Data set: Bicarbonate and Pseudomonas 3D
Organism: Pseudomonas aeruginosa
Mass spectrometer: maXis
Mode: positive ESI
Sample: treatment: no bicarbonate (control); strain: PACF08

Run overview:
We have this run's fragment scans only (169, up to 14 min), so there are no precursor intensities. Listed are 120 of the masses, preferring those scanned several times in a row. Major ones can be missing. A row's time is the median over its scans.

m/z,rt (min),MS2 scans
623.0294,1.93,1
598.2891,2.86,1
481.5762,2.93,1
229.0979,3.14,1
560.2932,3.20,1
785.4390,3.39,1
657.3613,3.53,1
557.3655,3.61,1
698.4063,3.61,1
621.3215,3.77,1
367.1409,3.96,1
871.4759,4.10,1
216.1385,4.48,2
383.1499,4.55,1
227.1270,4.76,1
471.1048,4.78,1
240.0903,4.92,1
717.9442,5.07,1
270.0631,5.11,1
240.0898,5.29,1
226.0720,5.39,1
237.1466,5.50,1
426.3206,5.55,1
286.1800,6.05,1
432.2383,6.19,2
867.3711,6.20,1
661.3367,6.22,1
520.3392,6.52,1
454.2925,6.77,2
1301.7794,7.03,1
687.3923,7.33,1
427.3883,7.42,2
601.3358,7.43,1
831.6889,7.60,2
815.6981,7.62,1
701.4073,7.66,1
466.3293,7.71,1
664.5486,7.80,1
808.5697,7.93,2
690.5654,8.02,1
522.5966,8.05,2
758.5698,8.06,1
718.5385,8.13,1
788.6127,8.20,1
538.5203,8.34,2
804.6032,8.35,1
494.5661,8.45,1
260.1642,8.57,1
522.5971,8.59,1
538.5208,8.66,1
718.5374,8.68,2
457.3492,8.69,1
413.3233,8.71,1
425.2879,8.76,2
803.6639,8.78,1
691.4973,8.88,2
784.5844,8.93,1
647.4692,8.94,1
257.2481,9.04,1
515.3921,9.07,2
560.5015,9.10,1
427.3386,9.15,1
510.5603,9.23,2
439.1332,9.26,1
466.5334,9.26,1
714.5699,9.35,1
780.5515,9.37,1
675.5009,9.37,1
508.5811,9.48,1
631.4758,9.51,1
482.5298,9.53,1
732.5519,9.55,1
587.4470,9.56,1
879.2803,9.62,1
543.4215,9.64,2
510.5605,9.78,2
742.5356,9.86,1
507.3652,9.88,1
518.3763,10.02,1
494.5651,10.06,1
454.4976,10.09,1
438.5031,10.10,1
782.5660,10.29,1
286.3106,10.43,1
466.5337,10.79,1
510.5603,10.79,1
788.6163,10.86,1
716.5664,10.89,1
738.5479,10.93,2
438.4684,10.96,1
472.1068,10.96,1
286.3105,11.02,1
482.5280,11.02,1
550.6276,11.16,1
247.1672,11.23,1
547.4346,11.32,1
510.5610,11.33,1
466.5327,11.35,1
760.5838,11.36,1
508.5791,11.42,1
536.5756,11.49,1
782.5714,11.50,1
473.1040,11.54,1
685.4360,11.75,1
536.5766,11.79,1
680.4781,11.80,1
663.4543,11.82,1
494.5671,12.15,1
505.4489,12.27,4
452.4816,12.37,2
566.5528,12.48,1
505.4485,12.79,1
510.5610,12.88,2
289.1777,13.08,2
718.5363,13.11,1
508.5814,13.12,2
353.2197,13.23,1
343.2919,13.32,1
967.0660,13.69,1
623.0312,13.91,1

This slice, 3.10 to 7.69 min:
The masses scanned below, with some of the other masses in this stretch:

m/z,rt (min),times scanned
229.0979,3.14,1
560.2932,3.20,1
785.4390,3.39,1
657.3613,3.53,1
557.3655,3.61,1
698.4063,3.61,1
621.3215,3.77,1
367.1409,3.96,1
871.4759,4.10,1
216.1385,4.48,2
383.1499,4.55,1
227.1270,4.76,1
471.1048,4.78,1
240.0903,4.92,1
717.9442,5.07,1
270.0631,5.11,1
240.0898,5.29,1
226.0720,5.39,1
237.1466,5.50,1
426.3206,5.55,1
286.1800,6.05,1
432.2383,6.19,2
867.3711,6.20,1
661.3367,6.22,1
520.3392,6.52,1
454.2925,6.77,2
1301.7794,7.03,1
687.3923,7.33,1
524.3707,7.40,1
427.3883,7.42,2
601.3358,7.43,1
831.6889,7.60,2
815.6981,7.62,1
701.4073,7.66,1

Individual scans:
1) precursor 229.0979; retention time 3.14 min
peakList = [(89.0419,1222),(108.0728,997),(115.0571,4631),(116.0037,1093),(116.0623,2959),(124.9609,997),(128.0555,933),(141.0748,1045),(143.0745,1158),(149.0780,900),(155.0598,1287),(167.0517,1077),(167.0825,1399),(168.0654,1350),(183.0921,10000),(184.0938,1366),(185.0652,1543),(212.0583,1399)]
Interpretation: Mass differences fit CH2O2 to 183.0921. Peaks explained: 183.0921 C12H11N2+, 155.0598 C10H7N2+. Ion formula probably C13H13N2O2+.

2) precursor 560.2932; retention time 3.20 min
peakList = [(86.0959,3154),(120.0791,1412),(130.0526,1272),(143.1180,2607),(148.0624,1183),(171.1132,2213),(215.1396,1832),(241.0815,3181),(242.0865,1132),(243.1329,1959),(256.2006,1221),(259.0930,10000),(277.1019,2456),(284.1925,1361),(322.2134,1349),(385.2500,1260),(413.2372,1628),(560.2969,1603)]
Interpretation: Fragments: 259.0930 C10H15N2O6+, 241.0815 C10H13N2O5+, 143.1180 C7H15N2O+, 86.0959 C5H12N+. Ion formula probably C24H42N5O10+.

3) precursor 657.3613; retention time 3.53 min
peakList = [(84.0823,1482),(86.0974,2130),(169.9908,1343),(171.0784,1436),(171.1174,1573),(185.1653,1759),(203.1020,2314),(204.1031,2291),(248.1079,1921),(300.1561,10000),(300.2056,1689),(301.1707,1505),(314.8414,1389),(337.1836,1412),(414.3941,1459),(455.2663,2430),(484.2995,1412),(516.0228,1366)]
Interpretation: Fragments with one fitting formula: 171.1174 C13H15+, 86.0974 C5H12N+. Often a marker: 86.0974 (leucine or isoleucine immonium); isomers are possible. Formula: undetermined. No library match.

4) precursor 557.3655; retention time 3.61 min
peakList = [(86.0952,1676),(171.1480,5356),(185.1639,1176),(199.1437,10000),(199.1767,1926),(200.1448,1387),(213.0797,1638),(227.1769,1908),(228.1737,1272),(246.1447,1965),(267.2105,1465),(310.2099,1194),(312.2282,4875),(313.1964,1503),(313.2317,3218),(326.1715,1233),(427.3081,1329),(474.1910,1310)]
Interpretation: Ion formula probably C26H49N6O7+.

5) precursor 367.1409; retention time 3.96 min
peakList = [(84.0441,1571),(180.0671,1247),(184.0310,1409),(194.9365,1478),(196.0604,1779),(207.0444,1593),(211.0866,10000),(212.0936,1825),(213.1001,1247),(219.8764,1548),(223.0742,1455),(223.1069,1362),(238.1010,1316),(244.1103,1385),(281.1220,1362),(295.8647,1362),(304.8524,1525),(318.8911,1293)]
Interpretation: Fragments with one fitting formula: 84.0441 C4H6NO+. Often a marker: 84.0441 (glutamate or glutamine fragment); isomers are possible. Ranked ion formulas (unconfirmed): C19H19N4O4+ 0.09. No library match.

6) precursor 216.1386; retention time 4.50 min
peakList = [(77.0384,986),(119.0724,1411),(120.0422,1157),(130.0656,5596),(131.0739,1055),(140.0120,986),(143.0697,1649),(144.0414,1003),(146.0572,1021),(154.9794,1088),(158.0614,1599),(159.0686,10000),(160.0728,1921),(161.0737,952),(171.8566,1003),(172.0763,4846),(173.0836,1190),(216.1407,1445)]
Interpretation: Likely formula C14H17NO ([M+H]+, ion C14H18NO+). A better scan would help confirm this.
Structure candidates for C14H17NO [M+H]+, most likely first:
Pseudane V, CCCCCc1cc(=O)c2ccccc2[nH]1 (19%)
2-isopentylquinoline-4-one, CC(C)CCc1cc(=O)c2ccccc2[nH]1 (4%)
something else (77%)

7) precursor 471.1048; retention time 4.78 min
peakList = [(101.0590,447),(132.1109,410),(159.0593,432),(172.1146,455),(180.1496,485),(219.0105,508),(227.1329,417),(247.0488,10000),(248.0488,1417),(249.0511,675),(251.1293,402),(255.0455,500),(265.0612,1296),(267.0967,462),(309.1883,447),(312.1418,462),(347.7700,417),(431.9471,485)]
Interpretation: Ranked ion formulas (unconfirmed): C19H23N2O10S+ 0.12; C23H23N2O5S2+ 0.11. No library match.

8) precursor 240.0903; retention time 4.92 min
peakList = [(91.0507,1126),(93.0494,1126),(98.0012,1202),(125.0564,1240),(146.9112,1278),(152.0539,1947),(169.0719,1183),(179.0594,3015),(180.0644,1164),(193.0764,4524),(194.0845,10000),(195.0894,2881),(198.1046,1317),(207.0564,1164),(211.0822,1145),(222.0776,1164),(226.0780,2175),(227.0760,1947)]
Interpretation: Mass differences fit CH2O2 to 194.0845. Fragments: 222.0776 C8H16NO4S+, 194.0845 C7H16NO3S+. Ion formula probably C8H18NO5S+.

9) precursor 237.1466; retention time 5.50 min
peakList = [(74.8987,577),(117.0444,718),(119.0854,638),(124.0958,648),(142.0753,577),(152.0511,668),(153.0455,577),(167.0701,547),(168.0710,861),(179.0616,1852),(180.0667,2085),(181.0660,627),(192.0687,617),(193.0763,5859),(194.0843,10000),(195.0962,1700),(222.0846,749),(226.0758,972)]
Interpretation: Fragments with one fitting formula: 119.0854 C9H11+. Formula: undetermined. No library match.

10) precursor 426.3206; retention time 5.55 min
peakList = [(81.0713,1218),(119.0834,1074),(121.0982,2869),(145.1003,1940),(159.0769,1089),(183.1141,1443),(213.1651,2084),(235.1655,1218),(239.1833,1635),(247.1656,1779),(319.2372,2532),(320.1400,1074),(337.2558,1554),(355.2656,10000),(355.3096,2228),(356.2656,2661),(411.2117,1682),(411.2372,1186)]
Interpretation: Fragment formulas: 213.1651 C16H21+, 145.1003 C11H13+. Composition C24H44NO5+; not identified further.

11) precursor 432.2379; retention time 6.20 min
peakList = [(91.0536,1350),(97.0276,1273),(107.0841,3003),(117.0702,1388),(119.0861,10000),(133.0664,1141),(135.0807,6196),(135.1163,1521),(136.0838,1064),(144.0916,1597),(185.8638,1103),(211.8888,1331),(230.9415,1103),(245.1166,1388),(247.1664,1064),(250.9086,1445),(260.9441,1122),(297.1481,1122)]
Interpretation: Composition C24H34NO6+; not identified further. A better scan would help confirm this.

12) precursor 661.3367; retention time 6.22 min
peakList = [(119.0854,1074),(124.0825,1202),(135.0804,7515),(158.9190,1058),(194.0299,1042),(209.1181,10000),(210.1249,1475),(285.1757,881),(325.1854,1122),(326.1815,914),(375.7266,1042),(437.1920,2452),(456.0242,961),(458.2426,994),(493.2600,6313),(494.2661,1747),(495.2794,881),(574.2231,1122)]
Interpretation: Peaks explained: 493.2600 C30H37O6+, 437.1920 C26H29O6+, 209.1181 C12H17O3+, 135.0804 C9H11O+. Ion formula probably C39H49O9+.
Structure candidates for C39H48O9 [M+H]+, most likely first:
COC(O)COc1ccc(C(C)(C)c2ccc(OCC(O)COc3ccc(C(C)(C)c4ccc(OCC(O)OC)cc4)cc3)cc2)cc1 (20%)
CC(C)(c1ccc(OCC(O)CO)cc1)c1ccc(OCC(O)COc2ccc(C(C)(C)c3ccc(OCC(O)CO)cc3)cc2)cc1 (19%)
something else (61%)

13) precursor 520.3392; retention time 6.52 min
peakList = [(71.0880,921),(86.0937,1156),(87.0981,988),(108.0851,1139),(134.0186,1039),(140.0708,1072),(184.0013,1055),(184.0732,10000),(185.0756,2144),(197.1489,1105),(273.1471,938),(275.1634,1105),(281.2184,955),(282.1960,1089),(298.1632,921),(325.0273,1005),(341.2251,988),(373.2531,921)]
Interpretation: Fragment formulas: 275.1634 C17H23O3+, 184.0732 C5H15NO4P+, 140.0708 C7H10NO2+. Likely formula C26H50NO7P ([M+H]+, ion C26H51NO7P+).

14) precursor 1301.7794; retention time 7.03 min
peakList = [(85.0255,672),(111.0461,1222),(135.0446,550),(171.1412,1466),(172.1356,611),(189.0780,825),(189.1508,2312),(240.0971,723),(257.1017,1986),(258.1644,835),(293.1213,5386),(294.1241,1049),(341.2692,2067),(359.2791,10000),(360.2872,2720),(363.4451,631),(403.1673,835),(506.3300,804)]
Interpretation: Assigned ions: 359.2791 C20H39O5+, 341.2692 C20H37O4+, 293.1213 C12H21O8+. Likely formula C64H116O26 ([M+H]+, ion C64H117O26+).

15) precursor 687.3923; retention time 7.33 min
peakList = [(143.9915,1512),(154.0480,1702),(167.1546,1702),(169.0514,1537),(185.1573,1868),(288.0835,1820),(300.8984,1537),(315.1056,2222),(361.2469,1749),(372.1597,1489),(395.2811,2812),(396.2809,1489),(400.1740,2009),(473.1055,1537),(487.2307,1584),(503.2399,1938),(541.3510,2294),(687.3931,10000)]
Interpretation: Ion formula probably C33H60NaO13+. A better scan would help confirm this.

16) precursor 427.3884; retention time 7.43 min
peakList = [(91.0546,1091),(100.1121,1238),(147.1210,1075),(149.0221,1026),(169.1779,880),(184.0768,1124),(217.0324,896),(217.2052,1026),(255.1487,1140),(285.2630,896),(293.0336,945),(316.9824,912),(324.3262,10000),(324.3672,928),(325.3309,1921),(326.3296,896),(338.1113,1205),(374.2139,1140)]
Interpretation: Likely formula C25H50N2O3 ([M+H]+, ion C25H51N2O3+). A better scan would help confirm this.
Structure candidates for C25H50N2O3 [M+H]+, most likely first:
carboxymethyl-dimethyl-[3-(octadecanoylamino)propyl]azanium, CCCCCCCCCCCCCCCCCC(=O)NCCC[N+](C)(C)CC(=O)[O-] (36%)
CC(C)CCCCCCCCCCCCCCC(=O)NCCC[N+](C)(C)CC(=O)[O-] (8%)
something else (56%)

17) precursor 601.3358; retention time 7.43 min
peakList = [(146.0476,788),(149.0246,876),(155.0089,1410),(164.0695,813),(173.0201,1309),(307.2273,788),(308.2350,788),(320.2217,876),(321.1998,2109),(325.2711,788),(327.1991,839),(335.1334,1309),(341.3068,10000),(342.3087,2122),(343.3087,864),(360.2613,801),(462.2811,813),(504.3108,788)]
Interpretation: Peaks explained: 341.3068 C21H41O3+, 335.1334 C14H23O9+, 173.0201 C3H10O6P+, 155.0089 C3H8O5P+. Likely the lipid LPI 18:0 (C27H53O12P, [M+H]+).

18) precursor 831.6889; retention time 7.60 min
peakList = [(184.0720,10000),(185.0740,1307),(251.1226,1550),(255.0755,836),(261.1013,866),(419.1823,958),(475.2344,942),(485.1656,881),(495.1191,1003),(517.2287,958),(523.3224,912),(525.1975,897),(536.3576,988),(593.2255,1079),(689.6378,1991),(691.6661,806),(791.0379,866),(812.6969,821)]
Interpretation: Ion formula probably C47H96N2O7P+.

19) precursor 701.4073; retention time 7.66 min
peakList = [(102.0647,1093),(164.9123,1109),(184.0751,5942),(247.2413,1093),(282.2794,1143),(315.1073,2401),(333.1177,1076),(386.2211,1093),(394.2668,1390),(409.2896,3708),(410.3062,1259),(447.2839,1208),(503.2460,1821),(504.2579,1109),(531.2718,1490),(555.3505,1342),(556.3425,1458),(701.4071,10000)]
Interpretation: Mass differences fit C6H10O4 to 555.3505. Formula: undetermined. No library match.

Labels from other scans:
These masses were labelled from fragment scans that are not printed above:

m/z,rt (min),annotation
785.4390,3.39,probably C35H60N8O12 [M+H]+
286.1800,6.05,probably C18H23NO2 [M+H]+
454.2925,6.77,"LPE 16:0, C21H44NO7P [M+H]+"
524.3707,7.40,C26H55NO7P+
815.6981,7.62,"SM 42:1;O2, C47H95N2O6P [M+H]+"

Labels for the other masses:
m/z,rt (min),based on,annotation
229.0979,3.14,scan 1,tentatively C13H13N2O2+
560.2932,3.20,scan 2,tentatively C24H42N5O10+
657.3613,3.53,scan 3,not assigned
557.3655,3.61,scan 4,tentatively C26H49N6O7+
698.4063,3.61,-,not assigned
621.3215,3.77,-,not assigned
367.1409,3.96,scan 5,not assigned
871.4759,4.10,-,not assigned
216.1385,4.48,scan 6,probably C14H17NO [M+H]+
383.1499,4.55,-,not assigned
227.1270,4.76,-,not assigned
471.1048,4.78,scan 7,not assigned
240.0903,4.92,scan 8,tentatively C8H18NO5S+
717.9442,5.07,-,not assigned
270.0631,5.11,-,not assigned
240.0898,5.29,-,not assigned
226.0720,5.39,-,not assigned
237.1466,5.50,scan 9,not assigned
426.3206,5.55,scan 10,probably C24H44NO5+
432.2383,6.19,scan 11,probably C24H34NO6+
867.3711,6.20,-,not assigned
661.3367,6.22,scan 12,tentatively C39H49O9+
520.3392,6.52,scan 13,probably C26H50NO7P [M+H]+
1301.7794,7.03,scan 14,probably C64H116O26 [M+H]+
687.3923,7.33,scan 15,tentatively C33H60NaO13+
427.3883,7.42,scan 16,probably C25H50N2O3 [M+H]+
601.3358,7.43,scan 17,"likely LPI 18:0, C27H53O12P [M+H]+"
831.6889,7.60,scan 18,tentatively C47H96N2O7P+
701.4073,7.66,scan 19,not assigned